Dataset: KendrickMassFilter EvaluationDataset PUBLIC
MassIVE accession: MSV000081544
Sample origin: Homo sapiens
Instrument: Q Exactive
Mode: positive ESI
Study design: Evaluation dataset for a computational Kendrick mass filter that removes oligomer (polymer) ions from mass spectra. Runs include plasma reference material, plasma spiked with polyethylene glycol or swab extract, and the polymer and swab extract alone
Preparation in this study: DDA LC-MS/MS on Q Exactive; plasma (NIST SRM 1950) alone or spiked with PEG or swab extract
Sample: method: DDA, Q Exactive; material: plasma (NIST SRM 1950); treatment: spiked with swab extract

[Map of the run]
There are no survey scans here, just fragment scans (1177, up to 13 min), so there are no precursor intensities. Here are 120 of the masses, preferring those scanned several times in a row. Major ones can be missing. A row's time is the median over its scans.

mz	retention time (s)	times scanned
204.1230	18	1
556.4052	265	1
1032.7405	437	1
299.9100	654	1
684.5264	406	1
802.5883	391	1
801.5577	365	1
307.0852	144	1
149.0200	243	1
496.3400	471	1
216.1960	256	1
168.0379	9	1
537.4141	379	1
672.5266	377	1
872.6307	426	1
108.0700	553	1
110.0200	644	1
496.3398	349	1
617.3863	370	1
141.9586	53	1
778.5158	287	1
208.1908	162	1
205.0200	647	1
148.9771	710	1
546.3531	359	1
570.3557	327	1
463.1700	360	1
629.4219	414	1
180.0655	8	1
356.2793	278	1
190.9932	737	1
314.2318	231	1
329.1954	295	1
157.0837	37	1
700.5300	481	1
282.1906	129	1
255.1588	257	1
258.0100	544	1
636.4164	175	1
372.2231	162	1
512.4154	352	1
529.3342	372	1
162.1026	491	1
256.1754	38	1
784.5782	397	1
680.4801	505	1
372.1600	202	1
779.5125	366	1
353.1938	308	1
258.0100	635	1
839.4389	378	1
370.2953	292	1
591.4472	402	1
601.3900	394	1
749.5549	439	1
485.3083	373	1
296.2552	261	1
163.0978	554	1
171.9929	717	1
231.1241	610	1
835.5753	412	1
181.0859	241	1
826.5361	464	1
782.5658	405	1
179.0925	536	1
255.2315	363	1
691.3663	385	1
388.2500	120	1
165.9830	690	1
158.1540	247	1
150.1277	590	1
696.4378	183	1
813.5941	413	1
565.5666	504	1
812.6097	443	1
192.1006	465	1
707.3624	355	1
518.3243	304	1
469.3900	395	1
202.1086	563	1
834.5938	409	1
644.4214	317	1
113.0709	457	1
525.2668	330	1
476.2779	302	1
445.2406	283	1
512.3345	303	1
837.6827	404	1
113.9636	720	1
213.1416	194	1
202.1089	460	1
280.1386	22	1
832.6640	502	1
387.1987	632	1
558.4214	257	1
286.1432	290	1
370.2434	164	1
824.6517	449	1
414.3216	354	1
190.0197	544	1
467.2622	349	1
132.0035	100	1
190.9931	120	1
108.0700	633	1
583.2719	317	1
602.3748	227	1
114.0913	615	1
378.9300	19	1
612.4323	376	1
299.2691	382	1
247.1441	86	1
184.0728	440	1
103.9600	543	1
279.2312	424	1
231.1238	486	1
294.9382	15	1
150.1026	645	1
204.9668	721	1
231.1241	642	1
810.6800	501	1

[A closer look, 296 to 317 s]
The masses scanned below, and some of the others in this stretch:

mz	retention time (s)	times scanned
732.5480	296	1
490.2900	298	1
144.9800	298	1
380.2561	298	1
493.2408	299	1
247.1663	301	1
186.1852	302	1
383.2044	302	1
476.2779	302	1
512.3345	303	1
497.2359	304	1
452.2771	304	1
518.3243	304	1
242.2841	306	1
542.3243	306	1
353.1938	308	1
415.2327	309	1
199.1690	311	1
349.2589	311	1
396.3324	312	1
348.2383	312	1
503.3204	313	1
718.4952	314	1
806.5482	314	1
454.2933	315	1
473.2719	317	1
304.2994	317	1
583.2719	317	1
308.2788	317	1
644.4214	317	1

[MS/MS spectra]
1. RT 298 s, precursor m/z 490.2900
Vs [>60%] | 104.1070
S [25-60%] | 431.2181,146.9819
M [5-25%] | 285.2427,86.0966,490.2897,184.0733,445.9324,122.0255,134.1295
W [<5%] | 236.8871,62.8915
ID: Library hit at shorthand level: LPC 14:0 | C22H46NO7P | [M+Na]+. Class: lysophosphatidylcholine.
Peak assignments:
  490.2897 = C22H46NNaO7P+ precursor
  431.2181 = C19H37NaO7P+ loss of C3H9N
  285.2427 = C17H33O3+
  146.9819 = C2H5NaO4P+
  104.1070 = C5H14NO+
  86.0966 = C5H12N+

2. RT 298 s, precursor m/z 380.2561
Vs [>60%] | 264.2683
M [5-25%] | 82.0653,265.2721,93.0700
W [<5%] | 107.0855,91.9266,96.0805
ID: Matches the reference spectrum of SPBP 18:1;O2: C18H38NO5P, ion [M+H]+. The places of the oxygens and of any double bond are not determined.
Peak assignments:
  107.0855 = C8H11+
  96.0805 = C6H10N+
  93.0700 = C7H9+
  82.0653 = C5H8N+

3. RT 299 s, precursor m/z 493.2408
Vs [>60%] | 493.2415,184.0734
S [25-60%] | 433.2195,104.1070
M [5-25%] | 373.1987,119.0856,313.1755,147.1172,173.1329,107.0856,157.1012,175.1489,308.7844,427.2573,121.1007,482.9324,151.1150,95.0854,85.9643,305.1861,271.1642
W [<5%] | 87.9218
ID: Precursor loses C2H4O2 to 433.2195. Fragments with one fitting formula: 173.1329 C13H17+, 157.1012 C12H13+, 147.1172 C11H15+, 121.1007 C9H13+, 119.0856 C9H11+, 107.0856 C8H11+, 104.1070 C5H14NO+, 95.0854 C7H11+. No formula scored well. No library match.

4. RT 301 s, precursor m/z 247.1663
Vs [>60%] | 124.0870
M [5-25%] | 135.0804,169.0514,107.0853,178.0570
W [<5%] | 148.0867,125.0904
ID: Ion formula C12H19N6+; adduct and structure open.
Peak assignments:
  148.0867 = C8H10N3+ loss of C4H9N3
  124.0870 = C6H10N3+ loss of C6H9N3
  107.0853 = C8H11+ loss of C4H8N6

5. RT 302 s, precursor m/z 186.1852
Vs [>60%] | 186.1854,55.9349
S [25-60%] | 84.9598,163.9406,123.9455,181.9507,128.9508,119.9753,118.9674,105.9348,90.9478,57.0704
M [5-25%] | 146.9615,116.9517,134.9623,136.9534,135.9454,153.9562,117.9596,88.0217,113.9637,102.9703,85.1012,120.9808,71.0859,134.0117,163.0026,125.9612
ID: Tentative composition C11H24NO+. The call may need more than this one scan. Much of the strong signal is not assigned to this ion.

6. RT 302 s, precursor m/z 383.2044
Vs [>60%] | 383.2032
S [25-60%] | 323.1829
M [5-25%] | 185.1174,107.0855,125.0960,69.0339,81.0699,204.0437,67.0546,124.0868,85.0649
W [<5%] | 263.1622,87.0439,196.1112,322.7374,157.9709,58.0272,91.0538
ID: Ion C18H32NaO7+, likely [M+Na]+ of C18H32O7; structure open.
Peak assignments:
  383.2032 = C18H32NaO7+ precursor
  323.1829 = C16H28NaO5+ loss of C2H4O2
  263.1622 = C14H24NaO3+ loss of C4H8O4
  185.1174 = C10H17O3+ loss of C8H15NaO4
  125.0960 = C8H13O+
  107.0855 = C8H11+
  91.0538 = C7H7+
  87.0439 = C4H7O2+
  85.0649 = C5H9O+
  81.0699 = C6H9+
  69.0339 = C4H5O+
  67.0546 = C5H7+

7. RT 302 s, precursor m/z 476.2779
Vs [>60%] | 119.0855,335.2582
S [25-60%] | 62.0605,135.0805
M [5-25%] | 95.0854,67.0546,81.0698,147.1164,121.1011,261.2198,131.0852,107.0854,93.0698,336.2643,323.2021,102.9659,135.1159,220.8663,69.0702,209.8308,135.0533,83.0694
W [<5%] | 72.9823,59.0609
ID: Level 3: LPE 18:3 | C23H42NO7P | [M+H]+. The chain is known only by its carbons and double bonds.
Peak assignments:
  335.2582 = C21H35O3+ loss of C2H8NO4P
  147.1164 = C11H15+
  135.0805 = C9H11O+
  131.0852 = C10H11+
  121.1011 = C9H13+
  119.0855 = C9H11+
  107.0854 = C8H11+
  95.0854 = C7H11+
  93.0698 = C7H9+
  81.0698 = C6H9+
  69.0702 = C5H9+
  67.0546 = C5H7+
  62.0605 = C2H8NO+

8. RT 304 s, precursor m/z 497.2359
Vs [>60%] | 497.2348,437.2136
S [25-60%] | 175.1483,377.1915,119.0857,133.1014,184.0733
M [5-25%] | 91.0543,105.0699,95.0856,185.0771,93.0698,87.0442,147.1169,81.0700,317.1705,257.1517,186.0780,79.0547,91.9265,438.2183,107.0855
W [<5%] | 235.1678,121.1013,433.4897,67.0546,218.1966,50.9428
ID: Fragments with one fitting formula: 147.1169 C11H15+, 133.1014 C10H13+, 121.1013 C9H13+, 119.0857 C9H11+, 107.0855 C8H11+, 105.0699 C8H9+, 95.0856 C7H11+, 93.0698 C7H9+, 91.0543 C7H7+, 87.0442 C4H7O2+, 81.0700 C6H9+, 79.0547 C6H7+, 67.0546 C5H7+. No formula scored well. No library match.

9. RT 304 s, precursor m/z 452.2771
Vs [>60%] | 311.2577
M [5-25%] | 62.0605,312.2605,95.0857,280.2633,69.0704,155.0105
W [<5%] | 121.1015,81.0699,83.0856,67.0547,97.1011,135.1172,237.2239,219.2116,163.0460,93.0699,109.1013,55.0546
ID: Level 3: LPE 16:1 | C21H42NO7P | [M+H]+.
Peak assignments:
  311.2577 = C19H35O3+ loss of C2H8NO4P
  280.2633 = C18H34NO+ loss of C3H9O6P
  155.0105 = C3H8O5P+
  121.1015 = C9H13+
  95.0857 = C7H11+
  83.0856 = C6H11+
  81.0699 = C6H9+
  69.0704 = C5H9+
  62.0605 = C2H8NO+

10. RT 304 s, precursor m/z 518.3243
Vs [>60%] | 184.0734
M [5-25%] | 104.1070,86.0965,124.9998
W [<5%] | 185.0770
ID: lysophosphatidylcholine; LPC 18:3; C26H48NO7P; [M+H]+.
Peak assignments:
  184.0734 = C5H15NO4P+
  124.9998 = C2H6O4P+
  104.1070 = C5H14NO+
  86.0965 = C5H12N+

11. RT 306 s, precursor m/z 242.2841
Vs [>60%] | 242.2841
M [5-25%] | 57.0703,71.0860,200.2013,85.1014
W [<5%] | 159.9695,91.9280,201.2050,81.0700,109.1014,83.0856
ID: Ion formula C16H36N+; adduct and structure open. Likely class: Organonitrogen compounds.
Peak assignments:
  242.2841 = C16H36N+ precursor
  85.1014 = C6H13+ loss of C10H23N
  83.0856 = C6H11+
  71.0860 = C5H11+ loss of C11H25N
  57.0703 = C4H9+ loss of C12H27N

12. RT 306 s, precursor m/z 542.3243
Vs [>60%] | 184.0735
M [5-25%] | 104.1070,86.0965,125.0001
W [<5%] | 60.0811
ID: Level 3: LPC 20:5 | C28H48NO7P | [M+H]+.
Peak assignments:
  184.0735 = C5H15NO4P+
  125.0001 = C2H6O4P+
  104.1070 = C5H14NO+
  86.0965 = C5H12N+

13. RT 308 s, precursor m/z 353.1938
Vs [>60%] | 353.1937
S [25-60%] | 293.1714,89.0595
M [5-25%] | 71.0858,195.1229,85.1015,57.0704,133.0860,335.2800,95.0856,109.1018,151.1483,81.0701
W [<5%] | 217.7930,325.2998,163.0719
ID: Ion C17H30NaO6+, likely [M+Na]+ of C17H30O6; structure open.
Peak assignments:
  353.1937 = C17H30NaO6+ precursor
  195.1229 = C8H19O5+ loss of C9H11NaO
  151.1483 = C11H19+
  133.0860 = C6H13O3+
  109.1018 = C8H13+
  95.0856 = C7H11+
  89.0595 = C4H9O2+
  85.1015 = C6H13+
  81.0701 = C6H9+
  71.0858 = C5H11+
  57.0704 = C4H9+

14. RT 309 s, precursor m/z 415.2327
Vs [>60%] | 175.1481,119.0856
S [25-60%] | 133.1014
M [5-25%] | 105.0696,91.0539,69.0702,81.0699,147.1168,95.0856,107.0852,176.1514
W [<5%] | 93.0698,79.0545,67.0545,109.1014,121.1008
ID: Ion formula C21H35O8+; adduct and structure open.
Peak assignments:
  175.1481 = C13H19+
  147.1168 = C11H15+
  133.1014 = C10H13+
  119.0856 = C9H11+
  107.0852 = C8H11+
  105.0696 = C8H9+
  95.0856 = C7H11+
  91.0539 = C7H7+
  81.0699 = C6H9+
  69.0702 = C5H9+

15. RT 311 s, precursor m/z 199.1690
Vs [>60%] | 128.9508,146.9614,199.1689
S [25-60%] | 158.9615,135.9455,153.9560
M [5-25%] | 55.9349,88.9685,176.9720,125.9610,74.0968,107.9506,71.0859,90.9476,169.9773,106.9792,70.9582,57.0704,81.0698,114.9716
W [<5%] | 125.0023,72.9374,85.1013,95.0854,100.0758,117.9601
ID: Tentative composition C12H23O2+. Possibly formed in the source. Much of the strong signal is not assigned to this ion.

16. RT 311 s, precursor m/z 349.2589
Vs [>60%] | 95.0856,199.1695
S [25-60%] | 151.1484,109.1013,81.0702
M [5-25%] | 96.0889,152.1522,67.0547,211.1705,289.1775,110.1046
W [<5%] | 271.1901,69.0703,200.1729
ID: Tentatively 2-[2-[2-(2-hydroxyethoxy)ethoxy]ethoxy]ethyl decanoate, CCCCCCCCCC(=O)OCCOCCOCCOCCO (C18H36O6, [M+H]+). Likely class: Fatty Acyls.
Peak assignments:
  271.1901 = C15H27O4+
  199.1695 = C12H23O2+ loss of C6H14O4
  151.1484 = C11H19+
  109.1013 = C8H13+
  95.0856 = C7H11+
  81.0702 = C6H9+
  69.0703 = C5H9+
  67.0547 = C5H7+
Chance of each structure for C18H36O6 [M+H]+:
  2-[2-[2-(2-hydroxyethoxy)ethoxy]ethoxy]ethyl decanoate, CCCCCCCCCC(=O)OCCOCCOCCOCCO, p=0.69
  none of these, p=0.31

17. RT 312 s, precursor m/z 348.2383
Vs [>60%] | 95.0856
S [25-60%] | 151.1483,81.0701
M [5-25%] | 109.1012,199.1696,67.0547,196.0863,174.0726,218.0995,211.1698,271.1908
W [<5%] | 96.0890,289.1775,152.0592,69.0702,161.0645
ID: Comes out with scan 13, and together they fit one molecule, C17H30O6, as [M+Na]+ there and [M+NH4]+ here. So this ion is probably C17H34NO6+.
Peak assignments:
  271.1908 = C15H27O4+ loss of C2H7NO2
  211.1698 = C13H23O2+ loss of C4H11NO4
  199.1696 = C12H23O2+ loss of C5H11NO4
  151.1483 = C11H19+ loss of C6H15NO6
  109.1012 = C8H13+
  95.0856 = C7H11+
  81.0701 = C6H9+
  67.0547 = C5H7+
Chance of each structure for C17H30O6 [M+NH4]+:
  (3,7-diacetyloxy-2,8-dimethylnonan-5-yl) acetate, CC(=O)OC(CC(OC(C)=O)C(C)C)CC(OC(C)=O)C(C)C, p=0.11
  2,2-bis(acetyloxymethyl)nonyl acetate, CCCCCCCC(COC(C)=O)(COC(C)=O)COC(C)=O, p=0.04
  none of these, p=0.85

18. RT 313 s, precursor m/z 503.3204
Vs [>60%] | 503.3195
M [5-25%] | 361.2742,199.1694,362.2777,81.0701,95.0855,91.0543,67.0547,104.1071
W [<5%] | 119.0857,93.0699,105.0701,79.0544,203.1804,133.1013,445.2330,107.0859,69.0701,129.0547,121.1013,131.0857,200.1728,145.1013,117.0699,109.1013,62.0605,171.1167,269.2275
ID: Fragments with one fitting formula: 171.1167 C13H15+, 145.1013 C11H13+, 133.1013 C10H13+, 131.0857 C10H11+, 129.0547 C6H9O3+, 121.1013 C9H13+, 119.0857 C9H11+, 117.0699 C9H9+, 109.1013 C8H13+, 107.0859 C8H11+, 105.0701 C8H9+, 104.1071 C5H14NO+, 95.0855 C7H11+, 93.0699 C7H9+, 91.0543 C7H7+, 81.0701 C6H9+, 79.0544 C6H7+, 69.0701 C5H9+, 67.0547 C5H7+, 62.0605 C2H8NO+. No formula scored well. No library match.

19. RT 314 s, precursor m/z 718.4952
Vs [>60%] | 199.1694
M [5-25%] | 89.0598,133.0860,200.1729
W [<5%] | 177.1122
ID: Tentatively CCCCCCCCCC(=O)OCCOCCOCCOCCOCCOCCOCCOCCOCCOCCOCCOCCO (C34H68O14, [M+NH4]+).
Peak assignments:
  199.1694 = C12H23O2+
  133.0860 = C6H13O3+
  89.0598 = C4H9O2+
Chance of each structure for C34H68O14 [M+NH4]+:
  CCCCCCCCCC(=O)OCCOCCOCCOCCOCCOCCOCCOCCOCCOCCOCCOCCO, p=0.62
  none of these, p=0.38

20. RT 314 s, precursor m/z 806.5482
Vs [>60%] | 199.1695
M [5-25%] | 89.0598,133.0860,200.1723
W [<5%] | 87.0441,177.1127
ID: Likely CCCCCCCCCC(=O)OCCOCCOCCOCCOCCOCCOCCOCCOCCOCCOCCOCCOCCOCCO (C38H76O16, [M+NH4]+).
Peak assignments:
  199.1695 = C12H23O2+ from *CCOC(=O)CCCCCCCCC
  133.0860 = C6H13O3+ from *CCOCCOCCO
  89.0598 = C4H9O2+ from *CCOCCO
Chance of each structure for C38H76O16 [M+NH4]+:
  CCCCCCCCCC(=O)OCCOCCOCCOCCOCCOCCOCCOCCOCCOCCOCCOCCOCCOCCO, p=0.73
  none of these, p=0.27

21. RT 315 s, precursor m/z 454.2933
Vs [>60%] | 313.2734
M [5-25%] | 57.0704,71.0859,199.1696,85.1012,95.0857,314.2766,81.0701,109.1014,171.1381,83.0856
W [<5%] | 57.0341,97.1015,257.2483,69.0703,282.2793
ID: lysophosphatidylethanolamine; LPE 16:0; C21H44NO7P; [M+H]+. Branching and the place of the chain on the backbone are not determined.
Peak assignments:
  313.2734 = C19H37O3+ loss of C2H8NO4P
  199.1696 = C12H23O2+
  171.1381 = C10H19O2+
  109.1014 = C8H13+
  95.0857 = C7H11+
  85.1012 = C6H13+
  83.0856 = C6H11+
  81.0701 = C6H9+
  71.0859 = C5H11+
  57.0704 = C4H9+
  57.0341 = C3H5O+

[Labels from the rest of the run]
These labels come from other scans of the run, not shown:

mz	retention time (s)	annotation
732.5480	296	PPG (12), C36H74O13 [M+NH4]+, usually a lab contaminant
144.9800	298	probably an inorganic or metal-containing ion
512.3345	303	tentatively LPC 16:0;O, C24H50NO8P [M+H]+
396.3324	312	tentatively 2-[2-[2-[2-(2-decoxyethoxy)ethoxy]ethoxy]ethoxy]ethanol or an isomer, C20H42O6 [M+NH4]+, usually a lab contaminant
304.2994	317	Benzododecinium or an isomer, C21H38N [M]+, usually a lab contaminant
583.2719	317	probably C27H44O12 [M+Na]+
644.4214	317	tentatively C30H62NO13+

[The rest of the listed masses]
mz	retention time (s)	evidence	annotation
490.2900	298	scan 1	putatively LPC 14:0, C22H46NO7P [M+Na]+
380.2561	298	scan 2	putatively SPBP 18:1;O2, C18H38NO5P [M+H]+
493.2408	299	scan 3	unlabelled
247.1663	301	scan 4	C12H19N6+
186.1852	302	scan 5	tentatively C11H24NO+ (the spectrum may be mixed)
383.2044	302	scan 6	probably C18H32O7 [M+Na]+
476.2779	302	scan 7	LPE 18:3, C23H42NO7P [M+H]+
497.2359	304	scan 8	unlabelled
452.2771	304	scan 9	LPE 16:1, C21H42NO7P [M+H]+
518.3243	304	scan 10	LPC 18:3, C26H48NO7P [M+H]+
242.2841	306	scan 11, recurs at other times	C16H36N+ (perhaps background, or a peak's tail)
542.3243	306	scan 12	LPC 20:5, C28H48NO7P [M+H]+
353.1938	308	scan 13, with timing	probably [M+Na]+ of the molecule that gives 348.2383 (C17H30O6)
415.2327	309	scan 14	C21H35O8+
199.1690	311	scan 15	tentatively C12H23O2+ (the spectrum may be mixed)
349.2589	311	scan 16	tentatively 2-[2-[2-(2-hydroxyethoxy)ethoxy]ethoxy]ethyl decanoate, C18H36O6 [M+H]+, usually a lab contaminant
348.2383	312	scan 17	probably C17H30O6 [M+NH4]+
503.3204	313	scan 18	unlabelled
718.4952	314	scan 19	tentatively CCCCCCCCCC(=O)OCCOCCOCCOCCOCCOCCOCCOCCOCCOCCOCCOCCO, C34H68O14 [M+NH4]+, usually a lab contaminant
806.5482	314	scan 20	likely CCCCCCCCCC(=O)OCCOCCOCCOCCOCCOCCOCCOCCOCCOCCOCCOCCOCCOCCO, C38H76O16 [M+NH4]+, usually a lab contaminant
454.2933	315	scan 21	LPE 16:0, C21H44NO7P [M+H]+
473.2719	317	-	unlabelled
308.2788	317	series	likely an ethoxylated polymer, in a series 44.026 Da apart in neutral mass

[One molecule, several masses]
- At 312 s, 2 masses probably come from one molecule, C17H30O6: 348.2383 [M+NH4]+ and 353.1938 [M+Na]+.